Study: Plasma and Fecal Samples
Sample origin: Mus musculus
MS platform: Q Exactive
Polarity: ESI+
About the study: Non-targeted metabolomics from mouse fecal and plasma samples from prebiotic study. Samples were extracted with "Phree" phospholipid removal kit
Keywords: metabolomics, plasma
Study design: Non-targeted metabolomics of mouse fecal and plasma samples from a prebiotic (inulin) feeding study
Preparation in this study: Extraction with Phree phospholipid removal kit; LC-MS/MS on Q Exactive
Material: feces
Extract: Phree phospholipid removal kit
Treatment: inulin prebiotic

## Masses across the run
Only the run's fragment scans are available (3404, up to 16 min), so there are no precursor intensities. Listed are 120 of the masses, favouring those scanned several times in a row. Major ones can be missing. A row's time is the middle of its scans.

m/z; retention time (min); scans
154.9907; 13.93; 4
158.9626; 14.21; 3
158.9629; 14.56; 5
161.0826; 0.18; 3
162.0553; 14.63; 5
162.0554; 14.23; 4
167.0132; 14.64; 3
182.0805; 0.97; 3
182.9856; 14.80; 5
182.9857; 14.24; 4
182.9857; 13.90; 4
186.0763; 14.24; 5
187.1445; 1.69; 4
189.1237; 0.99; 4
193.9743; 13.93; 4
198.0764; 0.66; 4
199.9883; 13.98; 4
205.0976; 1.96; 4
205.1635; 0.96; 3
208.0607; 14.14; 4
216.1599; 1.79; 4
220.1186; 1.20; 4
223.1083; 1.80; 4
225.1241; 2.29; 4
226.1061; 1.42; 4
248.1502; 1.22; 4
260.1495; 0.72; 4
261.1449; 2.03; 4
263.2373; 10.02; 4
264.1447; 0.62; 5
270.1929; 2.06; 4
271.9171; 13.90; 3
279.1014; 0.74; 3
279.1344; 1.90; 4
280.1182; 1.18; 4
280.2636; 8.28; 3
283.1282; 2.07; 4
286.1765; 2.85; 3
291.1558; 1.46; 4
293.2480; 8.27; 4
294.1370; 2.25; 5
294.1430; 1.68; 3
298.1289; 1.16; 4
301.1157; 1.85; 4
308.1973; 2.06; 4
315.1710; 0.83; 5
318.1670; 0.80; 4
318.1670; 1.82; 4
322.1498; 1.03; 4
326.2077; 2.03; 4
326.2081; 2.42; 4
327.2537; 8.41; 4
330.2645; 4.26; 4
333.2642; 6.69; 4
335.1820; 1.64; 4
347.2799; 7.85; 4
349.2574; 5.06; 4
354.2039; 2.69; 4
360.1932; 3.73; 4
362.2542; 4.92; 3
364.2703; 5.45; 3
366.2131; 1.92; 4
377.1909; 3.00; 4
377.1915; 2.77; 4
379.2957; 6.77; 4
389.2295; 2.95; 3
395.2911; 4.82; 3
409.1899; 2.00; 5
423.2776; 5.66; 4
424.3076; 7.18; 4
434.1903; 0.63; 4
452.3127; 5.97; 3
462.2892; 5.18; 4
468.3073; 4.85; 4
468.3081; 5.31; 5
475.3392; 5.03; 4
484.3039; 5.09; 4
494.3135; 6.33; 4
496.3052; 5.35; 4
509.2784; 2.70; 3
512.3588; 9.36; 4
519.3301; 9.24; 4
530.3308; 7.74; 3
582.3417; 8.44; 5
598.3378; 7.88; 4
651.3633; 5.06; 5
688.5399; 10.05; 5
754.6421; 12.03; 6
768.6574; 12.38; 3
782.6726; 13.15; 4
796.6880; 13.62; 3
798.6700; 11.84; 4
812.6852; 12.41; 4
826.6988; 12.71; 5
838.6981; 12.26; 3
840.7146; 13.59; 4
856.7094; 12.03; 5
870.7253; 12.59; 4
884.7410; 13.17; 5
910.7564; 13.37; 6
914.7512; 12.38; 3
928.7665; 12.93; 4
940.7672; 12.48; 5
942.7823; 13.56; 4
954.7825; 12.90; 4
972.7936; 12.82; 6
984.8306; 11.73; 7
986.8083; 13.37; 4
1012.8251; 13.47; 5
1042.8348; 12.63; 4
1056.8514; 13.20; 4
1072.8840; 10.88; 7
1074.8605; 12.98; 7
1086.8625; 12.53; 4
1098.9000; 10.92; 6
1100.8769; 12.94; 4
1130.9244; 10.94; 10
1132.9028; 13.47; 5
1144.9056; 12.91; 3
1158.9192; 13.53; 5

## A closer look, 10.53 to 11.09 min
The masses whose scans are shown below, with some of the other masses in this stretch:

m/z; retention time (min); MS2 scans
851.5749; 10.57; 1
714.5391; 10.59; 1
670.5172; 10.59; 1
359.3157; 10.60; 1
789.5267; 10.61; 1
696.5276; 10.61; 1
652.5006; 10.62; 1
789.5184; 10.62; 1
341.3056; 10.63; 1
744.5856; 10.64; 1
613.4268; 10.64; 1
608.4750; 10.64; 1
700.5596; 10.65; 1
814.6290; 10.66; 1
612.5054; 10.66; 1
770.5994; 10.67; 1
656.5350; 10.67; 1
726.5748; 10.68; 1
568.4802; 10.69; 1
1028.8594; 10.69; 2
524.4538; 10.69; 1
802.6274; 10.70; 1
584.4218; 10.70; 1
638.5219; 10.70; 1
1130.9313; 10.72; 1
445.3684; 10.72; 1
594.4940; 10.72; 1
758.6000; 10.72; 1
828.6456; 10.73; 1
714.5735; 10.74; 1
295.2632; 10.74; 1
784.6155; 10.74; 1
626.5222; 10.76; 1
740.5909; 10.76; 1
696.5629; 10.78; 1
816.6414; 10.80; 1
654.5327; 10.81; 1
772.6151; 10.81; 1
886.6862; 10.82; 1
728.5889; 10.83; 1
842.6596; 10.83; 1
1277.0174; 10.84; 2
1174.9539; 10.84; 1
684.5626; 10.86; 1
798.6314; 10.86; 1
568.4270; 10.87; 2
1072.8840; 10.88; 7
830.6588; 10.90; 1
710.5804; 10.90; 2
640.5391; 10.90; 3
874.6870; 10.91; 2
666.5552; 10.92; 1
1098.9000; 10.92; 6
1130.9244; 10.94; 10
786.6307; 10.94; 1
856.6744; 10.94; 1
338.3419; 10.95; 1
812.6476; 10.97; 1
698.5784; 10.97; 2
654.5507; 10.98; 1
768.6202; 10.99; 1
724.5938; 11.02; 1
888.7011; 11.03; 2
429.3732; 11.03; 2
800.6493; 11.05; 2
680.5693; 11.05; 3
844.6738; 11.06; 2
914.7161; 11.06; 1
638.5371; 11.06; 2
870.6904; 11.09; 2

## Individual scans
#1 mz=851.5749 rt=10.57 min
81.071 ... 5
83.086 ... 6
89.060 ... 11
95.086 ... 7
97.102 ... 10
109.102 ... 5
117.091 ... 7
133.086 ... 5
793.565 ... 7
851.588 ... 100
Tentative composition C42H84NaO15+. Another ion of the same compound would help confirm this.
Peak formulas, by exact mass: 793.565 C40H82NaO13+ loss of C2H2O2; 133.086 C6H13O3+; 117.091 C6H13O2+; 109.102 C8H13+; 97.102 C7H13+; 95.086 C7H11+; 89.060 C4H9O2+; 83.086 C6H11+; 81.071 C6H9+

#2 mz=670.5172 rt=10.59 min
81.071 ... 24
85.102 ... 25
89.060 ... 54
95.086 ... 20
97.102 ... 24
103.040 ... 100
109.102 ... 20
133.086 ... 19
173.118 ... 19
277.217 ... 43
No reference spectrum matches. No confident formula. Fragments with one fitting formula: 173.118 C9H17O3+, 133.086 C6H13O3+, 109.102 C8H13+, 103.040 C4H7O3+, 97.102 C7H13+, 95.086 C7H11+, 89.060 C4H9O2+, 85.102 C6H13+, 81.071 C6H9+. Possible markers: 133.086 (polyethylene glycol unit), 89.060 (polyethylene glycol unit).

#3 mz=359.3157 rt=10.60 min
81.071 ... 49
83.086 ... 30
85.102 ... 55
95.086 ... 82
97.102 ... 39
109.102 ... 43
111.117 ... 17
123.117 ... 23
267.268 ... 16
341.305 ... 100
C21H42O4, [M+H]+: MG 18:0 or an isomer (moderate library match). The spectrum gives chain length, not branching or attachment site. (monoacylglycerol).
Peak formulas, by exact mass: 341.305 C21H41O3+ loss of H2O; 267.268 C18H35O+ loss of C3H8O3; 123.117 C9H15+; 111.117 C8H15+; 109.102 C8H13+; 97.102 C7H13+; 95.086 C7H11+; 85.102 C6H13+; 83.086 C6H11+; 81.071 C6H9+

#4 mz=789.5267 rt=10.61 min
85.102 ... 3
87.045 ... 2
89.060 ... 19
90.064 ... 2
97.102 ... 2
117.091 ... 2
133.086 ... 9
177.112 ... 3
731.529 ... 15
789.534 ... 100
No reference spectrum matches. No confident formula. Fragments with one fitting formula: 117.091 C6H13O2+, 97.102 C7H13+, 89.060 C4H9O2+, 87.045 C4H7O2+, 85.102 C6H13+. Possible markers: 89.060 (polyethylene glycol unit).

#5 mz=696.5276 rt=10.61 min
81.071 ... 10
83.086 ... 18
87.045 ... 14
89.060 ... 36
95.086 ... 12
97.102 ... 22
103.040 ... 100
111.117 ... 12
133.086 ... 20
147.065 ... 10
Ion C36H74NO11+, likely [M+NH4]+ of C36H70O11; structure open. Likely class: Carboxylic acids and derivatives.
Candidates for C36H70O11 [M+NH4]+, with the chance of each: CCCCCCCCC=CCCCCCCCCOCCOCCOCCOCCOCCOCCOCCOCCOCC(=O)O (in silico), p=0.17; other, p=0.83
Peak formulas, by exact mass: 147.065 C6H11O4+; 133.086 C6H13O3+; 111.117 C8H15+; 103.040 C4H7O3+; 97.102 C7H13+; 95.086 C7H11+; 89.060 C4H9O2+; 87.045 C4H7O2+; 83.086 C6H11+; 81.071 C6H9+

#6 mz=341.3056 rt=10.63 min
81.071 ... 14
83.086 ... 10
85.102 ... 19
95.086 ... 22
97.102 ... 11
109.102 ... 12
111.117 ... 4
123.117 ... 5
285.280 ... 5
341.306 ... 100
Comes out with scan 3, and together they fit one molecule, C21H42O4, as [M+H]+ there and [M+H-H2O]+ here. That would make the ion C21H41O3+.
Peak formulas, by exact mass: 341.306 C21H41O3+ precursor; 285.280 C18H37O2+ loss of C3H4O; 123.117 C9H15+; 111.117 C8H15+; 109.102 C8H13+; 97.102 C7H13+; 95.086 C7H11+; 85.102 C6H13+; 83.086 C6H11+; 81.071 C6H9+

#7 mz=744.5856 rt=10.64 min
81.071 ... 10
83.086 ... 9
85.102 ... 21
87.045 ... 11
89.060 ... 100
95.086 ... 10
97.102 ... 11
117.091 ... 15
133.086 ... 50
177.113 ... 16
[M+NH4]+ of C38H78O12; a weak lead is CCCCCCCCCCCCCCCCOCCOCCOCCOCCOCCOCCOCCOCCOCCOCCOCCO or something close to it. Likely class: Organooxygen compounds.
Peak formulas, by exact mass: 177.113 C8H17O4+; 133.086 C6H13O3+; 117.091 C6H13O2+; 97.102 C7H13+; 95.086 C7H11+; 89.060 C4H9O2+; 87.045 C4H7O2+; 85.102 C6H13+; 83.086 C6H11+; 81.071 C6H9+

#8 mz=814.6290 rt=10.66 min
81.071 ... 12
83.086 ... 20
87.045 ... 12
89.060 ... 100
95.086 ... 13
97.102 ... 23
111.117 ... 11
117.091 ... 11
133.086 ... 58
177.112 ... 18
Ion C42H88NO13+, likely [M+NH4]+ of C42H84O13; structure open. Likely class: Organooxygen compounds.
Candidates for C42H84O13 [M+NH4]+, with the chance of each: CCCCCCCCC=CCCCCCCCCOCCOCCOCCOCCOCCOCCOCCOCCOCCOCCOCCOCCO (in silico), p=0.14; other, p=0.86
Peak formulas, by exact mass: 177.112 C8H17O4+; 133.086 C6H13O3+; 117.091 C6H13O2+; 111.117 C8H15+; 97.102 C7H13+; 95.086 C7H11+; 89.060 C4H9O2+; 87.045 C4H7O2+; 83.086 C6H11+; 81.071 C6H9+

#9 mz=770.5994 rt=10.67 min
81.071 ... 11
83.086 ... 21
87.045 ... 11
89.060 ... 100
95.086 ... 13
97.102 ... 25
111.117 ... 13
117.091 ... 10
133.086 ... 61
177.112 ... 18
Ion C40H84NO12+, likely [M+NH4]+ of C40H80O12; structure open. Likely class: Organooxygen compounds.
Candidates for C40H80O12 [M+NH4]+, with the chance of each: CCCCCCCCC=CCCCCCCCCOCCOCCOCCOCCOCCOCCOCCOCCOCCOCCOCCO (in silico), p=0.20; other, p=0.80
Peak formulas, by exact mass: 177.112 C8H17O4+; 133.086 C6H13O3+; 117.091 C6H13O2+; 111.117 C8H15+; 97.102 C7H13+; 95.086 C7H11+; 89.060 C4H9O2+; 87.045 C4H7O2+; 83.086 C6H11+; 81.071 C6H9+

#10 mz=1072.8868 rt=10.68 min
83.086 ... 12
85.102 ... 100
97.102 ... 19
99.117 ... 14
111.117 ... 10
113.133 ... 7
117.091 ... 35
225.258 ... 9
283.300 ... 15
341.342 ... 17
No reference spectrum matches. No confident formula. Fragments with one fitting formula: 117.091 C6H13O2+, 113.133 C8H17+, 111.117 C8H15+, 99.117 C7H15+, 97.102 C7H13+, 85.102 C6H13+, 83.086 C6H11+.

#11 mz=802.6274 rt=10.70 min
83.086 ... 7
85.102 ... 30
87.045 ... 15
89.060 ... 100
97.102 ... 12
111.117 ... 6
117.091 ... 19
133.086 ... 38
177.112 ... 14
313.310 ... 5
[M+NH4]+ of C41H84O13; a weak lead is CCCCCCCCCCCCCCCCCOCCOCCOCCOCCOCCOCCOCCOCCOCCOCCOCCOCCO or something close to it. Likely class: Organooxygen compounds.
Peak formulas, by exact mass: 313.310 C20H41O2+; 177.112 C8H17O4+; 133.086 C6H13O3+; 117.091 C6H13O2+; 111.117 C8H15+; 97.102 C7H13+; 89.060 C4H9O2+; 87.045 C4H7O2+; 85.102 C6H13+; 83.086 C6H11+

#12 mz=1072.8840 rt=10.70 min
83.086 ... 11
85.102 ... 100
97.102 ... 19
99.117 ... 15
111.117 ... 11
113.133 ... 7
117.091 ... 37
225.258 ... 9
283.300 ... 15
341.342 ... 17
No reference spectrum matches. No confident formula. Fragments with one fitting formula: 117.091 C6H13O2+, 113.133 C8H17+, 111.117 C8H15+, 99.117 C7H15+, 97.102 C7H13+, 85.102 C6H13+, 83.086 C6H11+.

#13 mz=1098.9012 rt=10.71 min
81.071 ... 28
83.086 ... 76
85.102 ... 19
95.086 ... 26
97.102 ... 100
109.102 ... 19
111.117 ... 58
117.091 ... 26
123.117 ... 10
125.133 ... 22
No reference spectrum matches. No confident formula. Fragments with one fitting formula: 125.133 C9H17+, 123.117 C9H15+, 117.091 C6H13O2+, 111.117 C8H15+, 109.102 C8H13+, 97.102 C7H13+, 95.086 C7H11+, 85.102 C6H13+, 83.086 C6H11+, 81.071 C6H9+.

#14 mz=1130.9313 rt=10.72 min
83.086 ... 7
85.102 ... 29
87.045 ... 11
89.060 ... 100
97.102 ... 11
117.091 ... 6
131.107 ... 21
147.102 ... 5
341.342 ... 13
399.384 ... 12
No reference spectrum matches. No confident formula. Fragments with one fitting formula: 131.107 C7H15O2+, 117.091 C6H13O2+, 97.102 C7H13+, 89.060 C4H9O2+, 87.045 C4H7O2+, 85.102 C6H13+, 83.086 C6H11+. Possible markers: 89.060 (polyethylene glycol unit).

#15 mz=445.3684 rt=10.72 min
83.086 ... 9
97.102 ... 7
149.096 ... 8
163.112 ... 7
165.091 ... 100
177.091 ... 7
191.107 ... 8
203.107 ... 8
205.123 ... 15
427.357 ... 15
Composition C29H49O3+; not identified further. Likely class: Prenol lipids.
Peak formulas, by exact mass: 427.357 C29H47O2+ loss of H2O; 205.123 C13H17O2+; 203.107 C13H15O2+; 191.107 C12H15O2+; 177.091 C11H13O2+; 165.091 C10H13O2+; 163.112 C11H15O+; 149.096 C10H13O+; 97.102 C7H13+; 83.086 C6H11+

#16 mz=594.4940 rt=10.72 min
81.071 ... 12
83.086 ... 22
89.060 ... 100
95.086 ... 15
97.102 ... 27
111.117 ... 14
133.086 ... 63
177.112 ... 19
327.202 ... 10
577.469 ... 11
[M+NH4]+ of C32H64O8; a weak lead is CCCCCCCCC=CCCCCCCCCOCCOCCOCCOCCOCCOCCOCCO or something close to it. Likely class: Organooxygen compounds.
Peak formulas, by exact mass: 577.469 C32H65O8+ loss of NH3; 327.202 C14H31O8+; 111.117 C8H15+; 97.102 C7H13+; 95.086 C7H11+; 83.086 C6H11+; 81.071 C6H9+

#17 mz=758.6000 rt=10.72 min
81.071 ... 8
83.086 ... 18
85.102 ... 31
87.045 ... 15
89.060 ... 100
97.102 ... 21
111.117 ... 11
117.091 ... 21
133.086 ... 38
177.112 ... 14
Ion C39H84NO12+, likely [M+NH4]+ of C39H80O12; structure open.
Candidates for C39H80O12 [M+NH4]+, with the chance of each: CCCCCCCCCCCCOCC(C)OCC(C)OCC(C)OCC(C)OCC(C)OCCOCCOCCOCCOCCOCCO, p=0.08; CCCCCCCCCCCCCCCCCOCCOCCOCCOCCOCCOCCOCCOCCOCCOCCOCCO, p=0.04; other, p=0.88
Peak formulas, by exact mass: 177.112 C8H17O4+; 133.086 C6H13O3+; 117.091 C6H13O2+; 111.117 C8H15+; 97.102 C7H13+; 89.060 C4H9O2+; 87.045 C4H7O2+; 85.102 C6H13+; 83.086 C6H11+; 81.071 C6H9+

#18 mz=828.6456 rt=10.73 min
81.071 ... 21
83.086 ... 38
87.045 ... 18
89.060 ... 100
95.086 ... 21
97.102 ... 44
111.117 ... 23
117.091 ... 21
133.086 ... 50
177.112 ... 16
Tentative composition C43H90NO13+. Another ion of the same compound would help confirm this.
Peak formulas, by exact mass: 177.112 C8H17O4+; 133.086 C6H13O3+; 117.091 C6H13O2+; 111.117 C8H15+; 97.102 C7H13+; 95.086 C7H11+; 89.060 C4H9O2+; 87.045 C4H7O2+; 83.086 C6H11+; 81.071 C6H9+

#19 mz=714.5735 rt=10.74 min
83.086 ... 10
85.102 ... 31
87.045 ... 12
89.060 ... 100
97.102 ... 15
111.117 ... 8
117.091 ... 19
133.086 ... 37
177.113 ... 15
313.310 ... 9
[M+NH4]+ of C37H76O11; a weak lead is CCCCCCCCCCCCCCCCCOCCOCCOCCOCCOCCOCCOCCOCCOCCOCCO or something close to it. Likely class: Organooxygen compounds.
Candidates for C37H76O11 [M+NH4]+, with the chance of each: CCCCCCCCCCCCCCCCCOCCOCCOCCOCCOCCOCCOCCOCCOCCOCCO, p=0.38; CCCCCCCCCCCCCCCOCCOCCOCCOCCOCCOCCOCCOCCOCCOCCOCC, p=0.07; other, p=0.55
Peak formulas, by exact mass: 313.310 C20H41O2+; 117.091 C6H13O2+; 111.117 C8H15+; 97.102 C7H13+; 87.045 C4H7O2+; 85.102 C6H13+; 83.086 C6H11+

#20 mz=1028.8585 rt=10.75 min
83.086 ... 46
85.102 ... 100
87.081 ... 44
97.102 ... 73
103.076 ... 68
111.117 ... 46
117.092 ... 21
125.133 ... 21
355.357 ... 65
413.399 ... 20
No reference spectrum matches. No confident formula. Fragments with one fitting formula: 125.133 C9H17+, 117.092 C6H13O2+, 111.117 C8H15+, 103.076 C5H11O2+, 97.102 C7H13+, 87.081 C5H11O+, 85.102 C6H13+, 83.086 C6H11+.

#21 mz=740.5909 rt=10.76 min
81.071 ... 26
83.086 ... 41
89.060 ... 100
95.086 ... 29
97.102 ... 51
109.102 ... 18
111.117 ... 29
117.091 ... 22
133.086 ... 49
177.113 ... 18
Tentative composition C39H82NO11+.
Peak formulas, by exact mass: 117.091 C6H13O2+; 111.117 C8H15+; 109.102 C8H13+; 97.102 C7H13+; 95.086 C7H11+; 83.086 C6H11+; 81.071 C6H9+

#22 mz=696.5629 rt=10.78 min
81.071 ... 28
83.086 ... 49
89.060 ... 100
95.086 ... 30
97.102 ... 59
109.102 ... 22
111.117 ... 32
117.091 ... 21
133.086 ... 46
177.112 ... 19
Tentative composition C37H78NO10+. Another ion of the same compound would help confirm this.
Peak formulas, by exact mass: 117.091 C6H13O2+; 111.117 C8H15+; 109.102 C8H13+; 97.102 C7H13+; 95.086 C7H11+; 83.086 C6H11+; 81.071 C6H9+

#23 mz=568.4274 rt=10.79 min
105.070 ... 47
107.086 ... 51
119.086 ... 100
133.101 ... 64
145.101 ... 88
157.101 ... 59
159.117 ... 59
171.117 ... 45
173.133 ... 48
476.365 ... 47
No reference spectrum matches. Tentative formulas, best first: C38H54N3O+ 0.15. Fragments with one fitting formula: 173.133 C13H17+, 171.117 C13H15+, 159.117 C12H15+, 157.101 C12H13+, 145.101 C11H13+, 133.101 C10H13+, 119.086 C9H11+, 107.086 C8H11+, 105.070 C8H9+.

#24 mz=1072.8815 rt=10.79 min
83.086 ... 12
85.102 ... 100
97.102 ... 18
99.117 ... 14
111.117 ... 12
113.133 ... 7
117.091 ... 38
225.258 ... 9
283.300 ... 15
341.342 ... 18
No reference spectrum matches. No confident formula. Fragments with one fitting formula: 117.091 C6H13O2+, 113.133 C8H17+, 111.117 C8H15+, 99.117 C7H15+, 97.102 C7H13+, 85.102 C6H13+, 83.086 C6H11+.

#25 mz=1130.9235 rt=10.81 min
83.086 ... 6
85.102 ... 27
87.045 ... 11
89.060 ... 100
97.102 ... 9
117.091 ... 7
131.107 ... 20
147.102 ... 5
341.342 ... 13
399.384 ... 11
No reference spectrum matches. No confident formula. Fragments with one fitting formula: 131.107 C7H15O2+, 117.091 C6H13O2+, 97.102 C7H13+, 89.060 C4H9O2+, 87.045 C4H7O2+, 85.102 C6H13+, 83.086 C6H11+. Possible markers: 89.060 (polyethylene glycol unit).

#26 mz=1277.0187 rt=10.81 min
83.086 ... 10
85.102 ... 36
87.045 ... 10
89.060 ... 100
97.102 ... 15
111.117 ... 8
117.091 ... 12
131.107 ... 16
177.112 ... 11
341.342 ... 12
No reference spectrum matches. No confident formula. Fragments with one fitting formula: 131.107 C7H15O2+, 117.091 C6H13O2+, 111.117 C8H15+, 97.102 C7H13+, 89.060 C4H9O2+, 87.045 C4H7O2+, 85.102 C6H13+, 83.086 C6H11+. Possible markers: 89.060 (polyethylene glycol unit).

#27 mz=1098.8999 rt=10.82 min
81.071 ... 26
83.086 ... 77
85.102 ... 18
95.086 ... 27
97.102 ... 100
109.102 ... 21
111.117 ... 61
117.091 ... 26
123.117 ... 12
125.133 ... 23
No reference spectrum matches. No confident formula. Fragments with one fitting formula: 125.133 C9H17+, 123.117 C9H15+, 117.091 C6H13O2+, 111.117 C8H15+, 109.102 C8H13+, 97.102 C7H13+, 95.086 C7H11+, 85.102 C6H13+, 83.086 C6H11+, 81.071 C6H9+.

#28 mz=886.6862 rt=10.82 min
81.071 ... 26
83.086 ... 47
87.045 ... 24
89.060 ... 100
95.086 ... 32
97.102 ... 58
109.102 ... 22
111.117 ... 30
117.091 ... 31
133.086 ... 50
Tentative composition C46H96NO14+. Another ion of the same compound would help confirm this.
Peak formulas, by exact mass: 133.086 C6H13O3+; 117.091 C6H13O2+; 111.117 C8H15+; 109.102 C8H13+; 97.102 C7H13+; 95.086 C7H11+; 89.060 C4H9O2+; 87.045 C4H7O2+; 83.086 C6H11+; 81.071 C6H9+

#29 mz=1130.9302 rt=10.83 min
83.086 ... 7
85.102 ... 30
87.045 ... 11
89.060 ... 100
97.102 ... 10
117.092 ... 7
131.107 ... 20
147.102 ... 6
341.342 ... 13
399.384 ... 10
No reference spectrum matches. No confident formula. Fragments with one fitting formula: 131.107 C7H15O2+, 117.092 C6H13O2+, 97.102 C7H13+, 89.060 C4H9O2+, 87.045 C4H7O2+, 85.102 C6H13+, 83.086 C6H11+. Possible markers: 89.060 (polyethylene glycol unit).

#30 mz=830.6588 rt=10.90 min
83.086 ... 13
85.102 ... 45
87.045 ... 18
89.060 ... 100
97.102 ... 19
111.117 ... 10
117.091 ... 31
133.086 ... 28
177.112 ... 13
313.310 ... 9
Ion C43H92NO13+, likely [M+NH4]+ of C43H88O13; structure open. Likely class: Organooxygen compounds.
Peak formulas, by exact mass: 313.310 C20H41O2+; 177.112 C8H17O4+; 133.086 C6H13O3+; 117.091 C6H13O2+; 111.117 C8H15+; 97.102 C7H13+; 89.060 C4H9O2+; 87.045 C4H7O2+; 85.102 C6H13+; 83.086 C6H11+

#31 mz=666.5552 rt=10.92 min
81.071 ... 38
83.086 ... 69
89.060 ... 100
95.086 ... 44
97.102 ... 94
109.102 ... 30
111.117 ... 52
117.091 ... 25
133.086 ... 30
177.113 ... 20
Tentative composition C36H76NO9+. Another ion of the same compound would help confirm this.
Peak formulas, by exact mass: 117.091 C6H13O2+; 111.117 C8H15+; 109.102 C8H13+; 97.102 C7H13+; 95.086 C7H11+; 83.086 C6H11+; 81.071 C6H9+

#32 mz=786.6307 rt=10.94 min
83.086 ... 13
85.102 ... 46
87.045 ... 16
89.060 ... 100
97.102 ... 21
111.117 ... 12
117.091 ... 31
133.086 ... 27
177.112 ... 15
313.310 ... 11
[M+NH4]+ of C41H84O12; a weak lead is CCCCCCCCCCCCCCOCC(C)OCC(C)OCC(C)OCC(C)OCC(C)OCCOCCOCCOCCOCCOCCO or something close to it. Likely class: Organooxygen compounds.
Candidates for C41H84O12 [M+NH4]+, with the chance of each: CCCCCCCCCCCCCCOCC(C)OCC(C)OCC(C)OCC(C)OCC(C)OCCOCCOCCOCCOCCOCCO, p=0.12; other, p=0.88
Peak formulas, by exact mass: 313.310 C20H41O2+; 117.091 C6H13O2+; 111.117 C8H15+; 97.102 C7H13+; 87.045 C4H7O2+; 85.102 C6H13+; 83.086 C6H11+

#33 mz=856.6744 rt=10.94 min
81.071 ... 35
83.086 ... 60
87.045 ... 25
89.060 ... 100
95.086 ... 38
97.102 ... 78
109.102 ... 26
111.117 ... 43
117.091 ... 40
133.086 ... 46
Ion C45H94NO13+, likely [M+NH4]+ of C45H90O13; structure open.
Peak formulas, by exact mass: 117.091 C6H13O2+; 111.117 C8H15+; 109.102 C8H13+; 97.102 C7H13+; 95.086 C7H11+; 87.045 C4H7O2+; 83.086 C6H11+; 81.071 C6H9+

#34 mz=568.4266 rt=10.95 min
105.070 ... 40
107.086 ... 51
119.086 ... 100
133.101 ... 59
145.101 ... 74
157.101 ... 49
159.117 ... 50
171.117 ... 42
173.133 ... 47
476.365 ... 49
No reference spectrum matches. Tentative formulas, best first: C38H54N3O+ 0.15. Fragments with one fitting formula: 173.133 C13H17+, 171.117 C13H15+, 159.117 C12H15+, 157.101 C12H13+, 145.101 C11H13+, 133.101 C10H13+, 119.086 C9H11+, 107.086 C8H11+, 105.070 C8H9+.

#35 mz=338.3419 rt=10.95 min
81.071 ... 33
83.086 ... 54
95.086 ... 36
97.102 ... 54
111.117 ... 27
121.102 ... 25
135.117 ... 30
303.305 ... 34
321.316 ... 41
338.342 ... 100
Ion C22H44NO+, likely [M+H]+ of C22H43NO; structure open. Likely class: Fatty Acyls.
Peak formulas, by exact mass: 338.342 C22H44NO+ precursor; 321.316 C22H41O+ loss of NH3; 303.305 C22H39+ loss of H2O + NH3; 135.117 C10H15+; 121.102 C9H13+; 111.117 C8H15+; 97.102 C7H13+; 95.086 C7H11+; 83.086 C6H11+; 81.071 C6H9+

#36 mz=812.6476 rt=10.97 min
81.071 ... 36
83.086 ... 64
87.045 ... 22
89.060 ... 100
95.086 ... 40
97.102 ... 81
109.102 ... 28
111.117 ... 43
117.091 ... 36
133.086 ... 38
Tentative composition C43H90NO12+.
Peak formulas, by exact mass: 117.091 C6H13O2+; 111.117 C8H15+; 109.102 C8H13+; 97.102 C7H13+; 95.086 C7H11+; 87.045 C4H7O2+; 83.086 C6H11+; 81.071 C6H9+

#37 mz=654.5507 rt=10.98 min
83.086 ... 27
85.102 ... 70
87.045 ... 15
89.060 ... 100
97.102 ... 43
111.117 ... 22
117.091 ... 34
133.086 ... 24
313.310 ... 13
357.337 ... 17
Tentative composition C35H76NO9+. This scan alone may not settle the call.
Peak formulas, by exact mass: 357.337 C22H45O3+; 313.310 C20H41O2+; 117.091 C6H13O2+; 111.117 C8H15+; 97.102 C7H13+; 87.045 C4H7O2+; 85.102 C6H13+; 83.086 C6H11+

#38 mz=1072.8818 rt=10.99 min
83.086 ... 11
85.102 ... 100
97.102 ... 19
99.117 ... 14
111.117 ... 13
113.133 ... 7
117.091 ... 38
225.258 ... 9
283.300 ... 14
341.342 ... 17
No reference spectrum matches. No confident formula. Fragments with one fitting formula: 117.091 C6H13O2+, 113.133 C8H17+, 111.117 C8H15+, 99.117 C7H15+, 97.102 C7H13+, 85.102 C6H13+, 83.086 C6H11+.

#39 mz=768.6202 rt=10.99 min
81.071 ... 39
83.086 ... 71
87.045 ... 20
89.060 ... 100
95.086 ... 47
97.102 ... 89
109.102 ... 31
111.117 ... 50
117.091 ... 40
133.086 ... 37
Tentative composition C41H86NO11+.
Candidates for C41H82O11 [M+NH4]+, with the chance of each: CCCCCCCCC=CCCCCCCCCOCCOCCOCCOCCOCCOCCOCCOCCOCCOCCOC(C)C (in silico), p=0.09; C=CCOCCOCCOCCOCCOCCOCCOCCOCCOCCOCCOCCCCCCCCCCCCCCCCCC, p=0.05; other, p=0.86
Peak formulas, by exact mass: 117.091 C6H13O2+; 111.117 C8H15+; 109.102 C8H13+; 97.102 C7H13+; 95.086 C7H11+; 87.045 C4H7O2+; 83.086 C6H11+; 81.071 C6H9+

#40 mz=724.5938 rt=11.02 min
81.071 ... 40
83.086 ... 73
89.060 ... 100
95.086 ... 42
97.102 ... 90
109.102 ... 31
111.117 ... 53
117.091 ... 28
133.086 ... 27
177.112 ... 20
Tentative composition C39H82NO10+.
Candidates for C39H78O10 [M+NH4]+, with the chance of each: CCCCCCCCC=CCCCCCCCCOCCOCCOCCOCCOCCOCCOCCOCCOCCOC(C)C (in silico), p=0.07; C=CCOCCOCCOCCOCCOCCOCCOCCOCCOCCOCCCCCCCCCCCCCCCCCC, p=0.06; other, p=0.87
Peak formulas, by exact mass: 117.091 C6H13O2+; 111.117 C8H15+; 109.102 C8H13+; 97.102 C7H13+; 95.086 C7H11+; 83.086 C6H11+; 81.071 C6H9+

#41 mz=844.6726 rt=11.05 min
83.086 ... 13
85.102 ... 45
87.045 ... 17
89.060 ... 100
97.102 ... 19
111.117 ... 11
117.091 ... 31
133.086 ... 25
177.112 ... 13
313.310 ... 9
Ion C44H94NO13+, likely [M+NH4]+ of C44H90O13; structure open. Likely class: Organooxygen compounds.
Candidates for C44H90O13 [M+NH4]+, with the chance of each: CCCCCCCCCCCCCCOCC(C)OCC(C)OCC(C)OCC(C)OCC(C)OCC(C)OCCOCCOCCOCCOCCOCCO, p=0.11; other, p=0.89
Peak formulas, by exact mass: 313.310 C20H41O2+; 117.091 C6H13O2+; 111.117 C8H15+; 97.102 C7H13+; 87.045 C4H7O2+; 85.102 C6H13+; 83.086 C6H11+

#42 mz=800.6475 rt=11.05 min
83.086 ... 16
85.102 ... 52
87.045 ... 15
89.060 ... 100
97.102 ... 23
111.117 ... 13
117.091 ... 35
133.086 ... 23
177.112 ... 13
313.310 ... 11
Ion C42H90NO12+, likely [M+NH4]+ of C42H86O12; structure open.
Candidates for C42H86O12 [M+NH4]+, with the chance of each: CCCCCCCCCCCCCCOCC(C)OCC(C)OCC(C)OCC(C)OCC(C)OCC(C)OCCOCCOCCOCCOCCO, p=0.25; other, p=0.75
Peak formulas, by exact mass: 313.310 C20H41O2+; 117.091 C6H13O2+; 111.117 C8H15+; 97.102 C7H13+; 87.045 C4H7O2+; 85.102 C6H13+; 83.086 C6H11+

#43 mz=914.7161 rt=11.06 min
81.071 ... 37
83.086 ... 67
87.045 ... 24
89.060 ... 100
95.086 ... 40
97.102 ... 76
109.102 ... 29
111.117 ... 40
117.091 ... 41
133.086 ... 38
Tentative composition C48H100NO14+. Another ion of the same compound would help confirm this.
Peak formulas, by exact mass: 117.091 C6H13O2+; 111.117 C8H15+; 109.102 C8H13+; 97.102 C7H13+; 95.086 C7H11+; 87.045 C4H7O2+; 83.086 C6H11+; 81.071 C6H9+

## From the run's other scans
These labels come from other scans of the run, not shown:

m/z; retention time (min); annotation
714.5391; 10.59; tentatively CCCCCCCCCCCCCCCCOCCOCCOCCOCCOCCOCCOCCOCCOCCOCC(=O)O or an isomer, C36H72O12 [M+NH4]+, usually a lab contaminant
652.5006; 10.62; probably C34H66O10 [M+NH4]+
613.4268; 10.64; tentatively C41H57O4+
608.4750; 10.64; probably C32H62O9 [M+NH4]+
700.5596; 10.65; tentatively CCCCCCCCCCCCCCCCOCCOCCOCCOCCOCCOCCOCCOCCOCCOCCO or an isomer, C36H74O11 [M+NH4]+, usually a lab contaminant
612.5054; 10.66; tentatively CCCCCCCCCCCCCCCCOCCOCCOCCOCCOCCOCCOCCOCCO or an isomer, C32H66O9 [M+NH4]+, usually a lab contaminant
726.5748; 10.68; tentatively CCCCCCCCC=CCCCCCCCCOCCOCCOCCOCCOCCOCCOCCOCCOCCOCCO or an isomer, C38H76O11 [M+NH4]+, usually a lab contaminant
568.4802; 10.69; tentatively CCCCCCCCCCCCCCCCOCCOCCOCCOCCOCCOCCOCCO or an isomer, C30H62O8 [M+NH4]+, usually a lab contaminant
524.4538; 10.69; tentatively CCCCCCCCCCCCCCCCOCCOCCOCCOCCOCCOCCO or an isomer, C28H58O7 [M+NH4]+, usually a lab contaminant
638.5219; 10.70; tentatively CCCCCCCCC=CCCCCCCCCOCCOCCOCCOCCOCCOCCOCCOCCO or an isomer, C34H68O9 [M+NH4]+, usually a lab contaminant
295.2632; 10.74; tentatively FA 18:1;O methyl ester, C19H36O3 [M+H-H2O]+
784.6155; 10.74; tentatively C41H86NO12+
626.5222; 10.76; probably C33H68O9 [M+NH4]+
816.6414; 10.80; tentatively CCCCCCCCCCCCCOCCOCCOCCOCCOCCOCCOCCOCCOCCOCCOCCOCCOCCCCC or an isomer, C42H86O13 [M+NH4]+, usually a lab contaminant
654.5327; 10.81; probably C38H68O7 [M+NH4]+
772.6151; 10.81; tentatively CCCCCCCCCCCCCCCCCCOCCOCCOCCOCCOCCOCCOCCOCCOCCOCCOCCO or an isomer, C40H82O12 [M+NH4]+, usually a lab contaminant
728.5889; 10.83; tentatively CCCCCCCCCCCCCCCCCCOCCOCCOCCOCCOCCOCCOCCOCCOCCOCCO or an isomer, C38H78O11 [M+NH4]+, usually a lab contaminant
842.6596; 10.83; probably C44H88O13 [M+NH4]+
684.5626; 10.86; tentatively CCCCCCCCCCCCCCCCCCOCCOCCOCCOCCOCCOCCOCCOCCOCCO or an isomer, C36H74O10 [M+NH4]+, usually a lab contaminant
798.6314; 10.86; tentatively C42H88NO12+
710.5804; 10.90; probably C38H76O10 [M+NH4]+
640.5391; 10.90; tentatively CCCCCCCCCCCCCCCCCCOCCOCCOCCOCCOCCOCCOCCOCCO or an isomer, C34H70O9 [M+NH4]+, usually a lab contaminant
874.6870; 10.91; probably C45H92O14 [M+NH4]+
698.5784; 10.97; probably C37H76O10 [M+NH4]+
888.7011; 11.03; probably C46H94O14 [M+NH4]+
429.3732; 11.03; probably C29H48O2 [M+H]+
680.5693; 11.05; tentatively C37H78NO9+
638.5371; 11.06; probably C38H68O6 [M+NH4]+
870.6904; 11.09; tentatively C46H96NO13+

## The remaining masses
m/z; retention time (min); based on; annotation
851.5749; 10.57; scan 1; tentatively C42H84NaO15+
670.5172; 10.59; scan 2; unassigned
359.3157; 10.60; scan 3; tentatively MG 18:0 or an isomer, C21H42O4 [M+H]+
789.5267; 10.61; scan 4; unassigned
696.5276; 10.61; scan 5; probably C36H70O11 [M+NH4]+
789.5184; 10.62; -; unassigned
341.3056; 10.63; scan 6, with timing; probably [M+H-H2O]+ of the molecule that gives 359.3157 (tentatively MG 18:0 or an isomer)
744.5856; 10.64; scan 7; tentatively CCCCCCCCCCCCCCCCOCCOCCOCCOCCOCCOCCOCCOCCOCCOCCOCCO or an isomer, C38H78O12 [M+NH4]+, usually a lab contaminant
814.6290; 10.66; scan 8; probably C42H84O13 [M+NH4]+
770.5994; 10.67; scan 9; probably C40H80O12 [M+NH4]+
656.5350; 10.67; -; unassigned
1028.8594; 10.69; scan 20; unassigned
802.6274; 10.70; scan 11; tentatively CCCCCCCCCCCCCCCCCOCCOCCOCCOCCOCCOCCOCCOCCOCCOCCOCCOCCO or an isomer, C41H84O13 [M+NH4]+, usually a lab contaminant
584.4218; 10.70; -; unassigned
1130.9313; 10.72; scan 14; unassigned
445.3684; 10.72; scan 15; C29H49O3+
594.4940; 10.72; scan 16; tentatively CCCCCCCCC=CCCCCCCCCOCCOCCOCCOCCOCCOCCOCCO or an isomer, C32H64O8 [M+NH4]+, usually a lab contaminant
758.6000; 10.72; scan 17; probably C39H80O12 [M+NH4]+
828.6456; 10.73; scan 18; tentatively C43H90NO13+
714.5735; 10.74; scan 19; tentatively CCCCCCCCCCCCCCCCCOCCOCCOCCOCCOCCOCCOCCOCCOCCOCCO or an isomer, C37H76O11 [M+NH4]+, usually a lab contaminant
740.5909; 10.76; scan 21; tentatively C39H82NO11+
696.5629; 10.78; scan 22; tentatively C37H78NO10+
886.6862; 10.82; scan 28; tentatively C46H96NO14+
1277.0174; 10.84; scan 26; unassigned
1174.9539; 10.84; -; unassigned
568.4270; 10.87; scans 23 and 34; unassigned
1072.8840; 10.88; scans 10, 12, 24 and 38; unassigned
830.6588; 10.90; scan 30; probably C43H88O13 [M+NH4]+
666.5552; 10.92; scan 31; tentatively C36H76NO9+
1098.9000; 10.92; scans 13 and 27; unassigned
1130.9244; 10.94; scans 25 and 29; unassigned
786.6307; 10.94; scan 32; tentatively CCCCCCCCCCCCCCOCC(C)OCC(C)OCC(C)OCC(C)OCC(C)OCCOCCOCCOCCOCCOCCO or an isomer, C41H84O12 [M+NH4]+, usually a lab contaminant
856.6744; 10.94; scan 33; probably C45H90O13 [M+NH4]+
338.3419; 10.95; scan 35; probably C22H43NO [M+H]+
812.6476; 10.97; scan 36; tentatively C43H90NO12+
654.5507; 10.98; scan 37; tentatively C35H76NO9+
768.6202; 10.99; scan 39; tentatively C41H86NO11+
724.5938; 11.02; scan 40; tentatively C39H82NO10+
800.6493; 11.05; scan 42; probably C42H86O12 [M+NH4]+
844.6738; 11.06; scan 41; probably C44H90O13 [M+NH4]+
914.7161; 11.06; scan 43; tentatively C48H100NO14+

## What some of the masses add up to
- At 10.60 min, 2 masses probably come from one molecule, tentatively MG 18:0 or an isomer (C21H42O4): 359.3157 [M+H]+ and 341.3056 [M+H-H2O]+.